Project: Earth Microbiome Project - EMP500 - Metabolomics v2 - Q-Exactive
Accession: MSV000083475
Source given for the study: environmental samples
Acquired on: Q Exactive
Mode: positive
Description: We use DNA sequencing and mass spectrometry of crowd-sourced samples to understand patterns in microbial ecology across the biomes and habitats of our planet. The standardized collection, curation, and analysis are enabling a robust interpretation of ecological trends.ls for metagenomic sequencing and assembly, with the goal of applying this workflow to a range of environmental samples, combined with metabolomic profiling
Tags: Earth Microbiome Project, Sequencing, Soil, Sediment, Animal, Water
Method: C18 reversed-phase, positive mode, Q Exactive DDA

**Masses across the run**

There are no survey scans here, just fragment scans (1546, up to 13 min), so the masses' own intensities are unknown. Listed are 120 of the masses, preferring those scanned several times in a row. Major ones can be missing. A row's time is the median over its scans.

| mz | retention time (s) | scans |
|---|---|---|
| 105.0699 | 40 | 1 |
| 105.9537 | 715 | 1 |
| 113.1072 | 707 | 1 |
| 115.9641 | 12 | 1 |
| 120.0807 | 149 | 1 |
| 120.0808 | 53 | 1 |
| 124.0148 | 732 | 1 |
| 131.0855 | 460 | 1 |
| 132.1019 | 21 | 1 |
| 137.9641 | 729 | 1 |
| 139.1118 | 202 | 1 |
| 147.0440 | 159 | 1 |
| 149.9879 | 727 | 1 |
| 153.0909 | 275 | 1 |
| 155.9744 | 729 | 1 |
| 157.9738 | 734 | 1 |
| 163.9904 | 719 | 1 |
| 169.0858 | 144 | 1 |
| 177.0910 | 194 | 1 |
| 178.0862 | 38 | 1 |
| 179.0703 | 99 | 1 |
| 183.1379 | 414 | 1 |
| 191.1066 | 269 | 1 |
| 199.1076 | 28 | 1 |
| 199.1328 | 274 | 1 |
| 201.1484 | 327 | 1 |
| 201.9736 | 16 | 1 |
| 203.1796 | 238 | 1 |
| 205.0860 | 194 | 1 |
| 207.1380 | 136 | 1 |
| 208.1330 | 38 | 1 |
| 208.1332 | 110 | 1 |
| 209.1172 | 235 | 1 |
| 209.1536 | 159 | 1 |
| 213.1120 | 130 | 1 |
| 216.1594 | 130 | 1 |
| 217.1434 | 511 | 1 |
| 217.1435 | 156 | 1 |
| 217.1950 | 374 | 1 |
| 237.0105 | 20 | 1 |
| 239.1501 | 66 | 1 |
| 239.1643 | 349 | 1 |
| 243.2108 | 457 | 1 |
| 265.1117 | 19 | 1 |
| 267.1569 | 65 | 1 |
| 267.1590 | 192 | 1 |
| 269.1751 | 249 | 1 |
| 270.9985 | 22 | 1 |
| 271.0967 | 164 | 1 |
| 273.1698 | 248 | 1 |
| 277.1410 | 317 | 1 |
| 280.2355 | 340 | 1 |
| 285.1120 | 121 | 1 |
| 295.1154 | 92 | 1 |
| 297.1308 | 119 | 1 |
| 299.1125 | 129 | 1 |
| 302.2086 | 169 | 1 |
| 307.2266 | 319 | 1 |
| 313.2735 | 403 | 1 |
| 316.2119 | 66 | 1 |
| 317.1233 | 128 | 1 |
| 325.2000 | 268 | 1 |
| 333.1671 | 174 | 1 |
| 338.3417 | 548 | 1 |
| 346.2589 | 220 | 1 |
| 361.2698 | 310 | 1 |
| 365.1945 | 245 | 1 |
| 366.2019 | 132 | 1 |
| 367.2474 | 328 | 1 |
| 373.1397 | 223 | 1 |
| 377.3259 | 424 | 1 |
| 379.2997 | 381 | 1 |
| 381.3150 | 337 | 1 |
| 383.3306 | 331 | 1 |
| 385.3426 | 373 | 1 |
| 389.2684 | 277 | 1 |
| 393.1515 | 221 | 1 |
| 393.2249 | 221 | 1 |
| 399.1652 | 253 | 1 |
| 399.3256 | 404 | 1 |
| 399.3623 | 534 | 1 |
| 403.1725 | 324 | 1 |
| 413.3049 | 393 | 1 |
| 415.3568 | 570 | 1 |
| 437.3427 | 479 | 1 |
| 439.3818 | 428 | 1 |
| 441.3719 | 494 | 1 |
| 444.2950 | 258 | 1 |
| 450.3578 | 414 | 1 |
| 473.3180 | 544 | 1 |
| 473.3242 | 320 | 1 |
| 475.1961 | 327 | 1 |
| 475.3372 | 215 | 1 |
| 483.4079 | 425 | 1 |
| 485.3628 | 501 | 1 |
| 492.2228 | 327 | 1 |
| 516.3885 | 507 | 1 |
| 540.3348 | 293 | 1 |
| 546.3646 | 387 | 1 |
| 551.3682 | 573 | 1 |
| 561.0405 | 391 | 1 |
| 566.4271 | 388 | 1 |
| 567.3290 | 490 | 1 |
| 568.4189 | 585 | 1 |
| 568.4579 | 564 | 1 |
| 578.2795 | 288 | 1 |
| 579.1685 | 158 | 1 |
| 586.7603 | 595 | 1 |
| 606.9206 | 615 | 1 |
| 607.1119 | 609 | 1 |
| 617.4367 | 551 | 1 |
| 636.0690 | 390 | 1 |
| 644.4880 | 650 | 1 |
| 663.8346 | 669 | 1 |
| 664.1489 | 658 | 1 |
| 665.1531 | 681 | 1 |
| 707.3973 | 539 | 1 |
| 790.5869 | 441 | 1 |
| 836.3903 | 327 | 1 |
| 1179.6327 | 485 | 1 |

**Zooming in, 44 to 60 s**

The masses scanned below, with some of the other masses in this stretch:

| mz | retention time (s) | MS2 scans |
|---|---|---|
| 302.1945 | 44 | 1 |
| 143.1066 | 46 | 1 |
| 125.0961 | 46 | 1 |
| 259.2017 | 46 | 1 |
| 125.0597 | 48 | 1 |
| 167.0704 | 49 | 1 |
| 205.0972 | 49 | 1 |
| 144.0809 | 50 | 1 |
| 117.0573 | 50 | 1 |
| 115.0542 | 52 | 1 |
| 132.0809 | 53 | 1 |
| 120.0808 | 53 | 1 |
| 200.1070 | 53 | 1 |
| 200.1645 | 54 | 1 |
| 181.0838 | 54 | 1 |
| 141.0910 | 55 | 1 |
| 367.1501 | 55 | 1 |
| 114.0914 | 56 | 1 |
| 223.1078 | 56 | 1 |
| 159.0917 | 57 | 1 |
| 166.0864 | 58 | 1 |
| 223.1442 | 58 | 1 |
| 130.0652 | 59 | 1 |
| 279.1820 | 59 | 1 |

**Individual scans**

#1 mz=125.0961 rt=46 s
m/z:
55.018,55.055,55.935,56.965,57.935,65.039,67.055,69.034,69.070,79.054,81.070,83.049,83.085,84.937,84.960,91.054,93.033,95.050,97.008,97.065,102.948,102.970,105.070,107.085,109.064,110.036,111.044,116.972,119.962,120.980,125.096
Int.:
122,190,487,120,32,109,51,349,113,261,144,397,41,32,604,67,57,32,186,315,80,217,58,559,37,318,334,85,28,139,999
Composition C8H13O+; not identified further.
Ranked candidates for C8H12O [M+H]+:
5-ethyl-4-methylcyclopent-2-en-1-one, CCC1C(=O)C=CC1C (5%)
3-methyl-5-methylidenecyclohexan-1-one, C=C1CC(=O)CC(C)C1 (4%)
2,3-Dimethyl-2-cyclohexen-1-one, CC1=C(C)C(=O)CCC1 (3%)
other (88%)
Peak formulas, by exact mass:
55.018 C3H3O+ (loss of C5H10)
55.055 C4H7+ (loss of C4H6O)
65.039 C5H5+ (loss of C3H8O)
67.055 C5H7+ (loss of C3H6O)
69.034 C4H5O+ (loss of C4H8)
69.070 C5H9+ (loss of C3H4O)
79.054 C6H7+ (loss of C2H6O)
81.070 C6H9+ (loss of C2H4O)
83.049 C5H7O+ (loss of C3H6)
83.085 C6H11+ (loss of C2H2O)
91.054 C7H7+
95.050 C6H7O+ (loss of C2H6)
97.065 C6H9O+ (loss of C2H4)
107.085 C8H11+ (loss of H2O)
109.064 C7H9O+ (loss of CH4)
125.096 C8H13O+ precursor

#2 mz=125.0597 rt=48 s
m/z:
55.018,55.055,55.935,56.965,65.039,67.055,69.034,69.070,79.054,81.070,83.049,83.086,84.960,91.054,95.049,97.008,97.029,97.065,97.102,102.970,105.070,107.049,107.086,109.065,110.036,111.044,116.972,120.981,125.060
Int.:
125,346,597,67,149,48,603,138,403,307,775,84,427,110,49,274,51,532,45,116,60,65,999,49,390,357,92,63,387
Likely formula C7H8O2 ([M+H]+, ion C7H9O2+).
Peak formulas, by exact mass:
55.018 C3H3O+ (loss of C4H6O)
55.055 C4H7+ (loss of C3H2O2)
65.039 C5H5+ (loss of C2H4O2)
67.055 C5H7+ (loss of C2H2O2)
69.034 C4H5O+ (loss of C3H4O)
69.070 C5H9+ (loss of C2O2)
79.054 C6H7+ (loss of CH2O2)
81.070 C6H9+ (loss of CO2)
83.049 C5H7O+ (loss of C2H2O)
95.049 C6H7O+ (loss of CH2O)
97.029 C5H5O2+ (loss of C2H4)
97.065 C6H9O+ (loss of CO)
107.049 C7H7O+ (loss of H2O)
110.036 C6H6O2+•
111.044 C6H7O2+ (loss of CH2)
125.060 C7H9O2+ precursor

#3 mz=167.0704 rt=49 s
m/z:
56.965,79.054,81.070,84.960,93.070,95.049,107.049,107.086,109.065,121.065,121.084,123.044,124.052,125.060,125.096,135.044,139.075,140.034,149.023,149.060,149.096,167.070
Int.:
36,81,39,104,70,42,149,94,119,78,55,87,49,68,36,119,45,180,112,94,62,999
Composition C9H11O3+; not identified further.
Peak formulas, by exact mass:
79.054 C6H7+ (loss of C3H4O3)
81.070 C6H9+ (loss of C3H2O3)
93.070 C7H9+ (loss of C2H2O3)
95.049 C6H7O+ (loss of C3H4O2)
107.049 C7H7O+ (loss of C2H4O2)
109.065 C7H9O+ (loss of C2H2O2)
121.065 C8H9O+ (loss of CH2O2)
123.044 C7H7O2+ (loss of C2H4O)
124.052 C7H8O2+•
125.060 C7H9O2+ (loss of C2H2O)
135.044 C8H7O2+ (loss of CH4O)
139.075 C8H11O2+ (loss of CO)
149.060 C9H9O2+ (loss of H2O)
167.070 C9H11O3+ precursor

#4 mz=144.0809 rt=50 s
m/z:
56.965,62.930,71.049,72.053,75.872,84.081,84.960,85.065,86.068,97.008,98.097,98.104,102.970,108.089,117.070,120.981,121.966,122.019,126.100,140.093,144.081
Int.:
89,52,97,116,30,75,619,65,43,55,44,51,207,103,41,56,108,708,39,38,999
Ion formula probably C10H10N+. This scan alone may not settle the call.

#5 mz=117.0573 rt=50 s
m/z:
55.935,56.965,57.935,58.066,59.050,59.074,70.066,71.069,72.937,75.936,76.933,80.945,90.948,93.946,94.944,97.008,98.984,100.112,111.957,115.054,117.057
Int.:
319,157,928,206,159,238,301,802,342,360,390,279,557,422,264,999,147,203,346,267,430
Unassigned.

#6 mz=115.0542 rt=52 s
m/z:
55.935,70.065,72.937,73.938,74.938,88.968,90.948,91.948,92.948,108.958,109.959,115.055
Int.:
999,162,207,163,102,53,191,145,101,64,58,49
Reads as inorganic or metal-containing ion.

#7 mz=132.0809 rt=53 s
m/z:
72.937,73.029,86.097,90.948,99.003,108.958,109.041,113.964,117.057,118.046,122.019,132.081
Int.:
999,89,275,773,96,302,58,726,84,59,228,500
Ion formula probably C9H10N+. Some main peaks are unassigned, so the spectrum may be mixed.

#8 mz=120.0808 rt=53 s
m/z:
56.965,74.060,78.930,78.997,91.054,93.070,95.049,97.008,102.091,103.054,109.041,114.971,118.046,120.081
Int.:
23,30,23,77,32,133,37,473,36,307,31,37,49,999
Composition C8H10N+; not identified further. May be an in-source fragment.

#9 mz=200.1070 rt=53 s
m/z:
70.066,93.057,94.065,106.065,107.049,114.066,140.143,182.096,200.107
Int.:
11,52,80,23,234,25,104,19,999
Likely formula C13H13NO ([M+H]+, ion C13H14NO+).
Ranked candidates for C13H13NO [M+H]+:
4-(2-pyridin-2-ylethyl)phenol, Oc1ccc(CCc2ccccn2)cc1 (14%)
other (86%)
Peak formulas, by exact mass:
70.066 C4H8N+
93.057 C6H7N+•
94.065 C6H8N+
106.065 C7H8N+ (loss of C6H6O)
107.049 C7H7O+ (loss of C6H7N)
182.096 C13H12N+ (loss of H2O)
200.107 C13H14NO+ precursor

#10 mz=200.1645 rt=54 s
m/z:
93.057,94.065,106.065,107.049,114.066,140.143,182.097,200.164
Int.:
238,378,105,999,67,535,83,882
Ion formula probably C11H22NO2+.
Peak formulas, by exact mass:
93.057 C6H7N+•
94.065 C6H8N+
106.065 C7H8N+
107.049 C7H7O+
140.143 C9H18N+ (loss of C2H4O2)
200.164 C11H22NO2+ precursor

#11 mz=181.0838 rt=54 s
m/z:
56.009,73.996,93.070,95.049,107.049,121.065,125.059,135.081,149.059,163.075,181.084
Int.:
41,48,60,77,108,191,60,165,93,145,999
Ion formula probably C8H14NaO3+. This scan alone may not settle the call.
Peak formulas, by exact mass:
93.070 C7H9+
95.049 C6H7O+
107.049 C7H7O+
121.065 C8H9O+
125.059 C7H9O2+
181.084 C8H14NaO3+ precursor

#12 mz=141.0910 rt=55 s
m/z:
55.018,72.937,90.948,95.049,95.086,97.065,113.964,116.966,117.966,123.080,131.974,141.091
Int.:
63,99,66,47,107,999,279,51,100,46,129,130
Composition C8H13O2+; not identified further.
Ranked candidates for C8H12O2 [M+H]+:
ethenyl hex-2-enoate, C=COC(=O)C=CCCC (23%)
6-ethenoxyhex-1-en-3-one, C=COCCCC(=O)C=C (7%)
CCCC=CC(=O)CC=O (in silico) (5%)
5-oxooct-6-enal, CC=CC(=O)CCCC=O (4%)
ethenyl 4-methylpent-2-enoate, C=COC(=O)C=CC(C)C (4%)
other (57%)
Peak formulas, by exact mass:
55.018 C3H3O+ (loss of C5H10O)
95.049 C6H7O+ (loss of C2H6O)
95.086 C7H11+ (loss of CH2O2)
97.065 C6H9O+ (loss of C2H4O)
123.080 C8H11O+ (loss of H2O)
141.091 C8H13O2+ precursor

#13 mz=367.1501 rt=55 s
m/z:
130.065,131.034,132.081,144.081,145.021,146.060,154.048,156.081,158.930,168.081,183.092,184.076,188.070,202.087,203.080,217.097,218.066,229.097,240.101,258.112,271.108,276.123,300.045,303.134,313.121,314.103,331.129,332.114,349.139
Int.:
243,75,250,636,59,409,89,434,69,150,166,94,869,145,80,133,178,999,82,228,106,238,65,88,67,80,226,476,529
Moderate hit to 1-beta-D-Glucopyranosyl-L-tryptophan, NC(Cc1cn(C2OC(CO)C(O)C(O)C2O)c2ccccc12)C(=O)O; C17H22N2O7 as [M+H]+. The formula is firmer than the structure. Compound class: Nucleosides, nucleotides, and analogues / Nucleoside and nucleotide analogues.
Peak formulas, by exact mass:
130.065 C9H8N+
132.081 C9H10N+
144.081 C10H10N+
146.060 C9H8NO+
156.081 C11H10N+
168.081 C12H10N+
183.092 C12H11N2+
184.076 C12H10NO+
188.070 C11H10NO2+
202.087 C12H12NO2+
218.066 C8H12NO6+
229.097 C13H13N2O2+
240.101 C15H14NO2+
258.112 C15H16NO3+
276.123 C15H18NO4+ (loss of C2H5NO3)
303.134 C16H19N2O4+ (loss of CH2O2 + H2O)

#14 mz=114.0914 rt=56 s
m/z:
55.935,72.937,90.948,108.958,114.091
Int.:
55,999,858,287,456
Ion formula probably C6H12NO+. Some main peaks are unassigned, so the spectrum may be mixed.

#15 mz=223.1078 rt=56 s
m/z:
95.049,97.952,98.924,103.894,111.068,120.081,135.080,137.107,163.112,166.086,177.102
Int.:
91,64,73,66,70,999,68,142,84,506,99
Likely Glycyl-phenylalanine, NCC(=O)NC(Cc1ccccc1)C(=O)O or a close isomer (C11H14N2O3, [M+H]+). Class: Carboxylic acids and derivatives.
Peak formulas, by exact mass:
95.049 C6H7O+
120.081 C8H10N+
135.080 C9H11O+ (loss of C2H4N2O2)
137.107 C8H13N2+ (loss of C3H2O3)
166.086 C9H12NO2+ (loss of C2H3NO)
177.102 C10H13N2O+ (loss of CH2O2)

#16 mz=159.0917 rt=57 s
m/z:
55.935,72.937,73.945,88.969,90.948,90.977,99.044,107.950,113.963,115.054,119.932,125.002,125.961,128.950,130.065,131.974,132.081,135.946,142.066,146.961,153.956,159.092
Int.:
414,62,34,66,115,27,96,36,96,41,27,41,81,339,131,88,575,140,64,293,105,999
Composition C10H11N2+; not identified further.

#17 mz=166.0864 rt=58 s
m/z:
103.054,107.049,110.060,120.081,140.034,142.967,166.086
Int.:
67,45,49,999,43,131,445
Composition C9H12NO2+; not identified further. Class: Carboxylic acids and derivatives. May be an in-source fragment.
Peak formulas, by exact mass:
103.054 C8H7+ (loss of CH5NO2)
107.049 C7H7O+ (loss of C2H5NO)
110.060 C6H8NO+ (loss of C3H4O)
120.081 C8H10N+ (loss of CH2O2)
166.086 C9H12NO2+ precursor

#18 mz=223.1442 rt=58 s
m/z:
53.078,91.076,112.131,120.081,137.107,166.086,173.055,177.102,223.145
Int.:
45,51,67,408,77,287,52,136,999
Composition C12H19N2O2+; not identified further. Class: Carboxylic acids and derivatives.
Peak formulas, by exact mass:
120.081 C8H10N+
137.107 C8H13N2+ (loss of C4H6O2)
166.086 C9H12NO2+ (loss of C3H7N)
177.102 C10H13N2O+ (loss of C2H6O)
223.145 C12H19N2O2+ precursor

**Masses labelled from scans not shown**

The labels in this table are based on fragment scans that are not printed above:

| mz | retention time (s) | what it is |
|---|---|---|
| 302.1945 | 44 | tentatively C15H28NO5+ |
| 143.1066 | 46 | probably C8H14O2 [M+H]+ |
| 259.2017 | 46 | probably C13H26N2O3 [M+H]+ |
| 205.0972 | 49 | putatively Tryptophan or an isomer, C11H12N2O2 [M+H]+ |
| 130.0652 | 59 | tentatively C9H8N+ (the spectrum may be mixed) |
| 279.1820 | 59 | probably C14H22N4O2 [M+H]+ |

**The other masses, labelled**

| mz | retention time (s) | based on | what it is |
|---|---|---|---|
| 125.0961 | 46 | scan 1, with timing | probably [M+H-H2O]+ of the molecule that gives 143.1066 (C8H14O2) |
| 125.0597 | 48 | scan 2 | probably C7H8O2 [M+H]+ |
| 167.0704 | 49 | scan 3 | C9H11O3+ |
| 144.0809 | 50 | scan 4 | tentatively C10H10N+ |
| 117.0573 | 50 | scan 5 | unknown |
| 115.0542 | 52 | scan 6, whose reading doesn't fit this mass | unknown |
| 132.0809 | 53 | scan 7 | tentatively C9H10N+ (the spectrum may be mixed) |
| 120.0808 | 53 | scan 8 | probably C8H10N+ |
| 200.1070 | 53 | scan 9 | probably C13H13NO [M+H]+ |
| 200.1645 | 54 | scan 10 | tentatively C11H22NO2+ |
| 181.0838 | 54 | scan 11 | tentatively C8H14NaO3+ |
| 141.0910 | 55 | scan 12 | C8H13O2+ |
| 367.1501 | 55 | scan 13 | tentatively 1-beta-D-Glucopyranosyl-L-tryptophan or an isomer, C17H22N2O7 [M+H]+ |
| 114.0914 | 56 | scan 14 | tentatively C6H12NO+ (the spectrum may be mixed) |
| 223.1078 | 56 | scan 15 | likely Glycyl-phenylalanine or an isomer, C11H14N2O3 [M+H]+ |
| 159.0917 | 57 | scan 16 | probably C10H11N2+ |
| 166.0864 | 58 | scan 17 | C9H12NO2+ |
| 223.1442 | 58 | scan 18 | C12H19N2O2+ |

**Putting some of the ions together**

- At 46 s, 2 masses probably come from one molecule, C8H14O2: 143.1066 [M+H]+ and 125.0961 [M+H-H2O]+.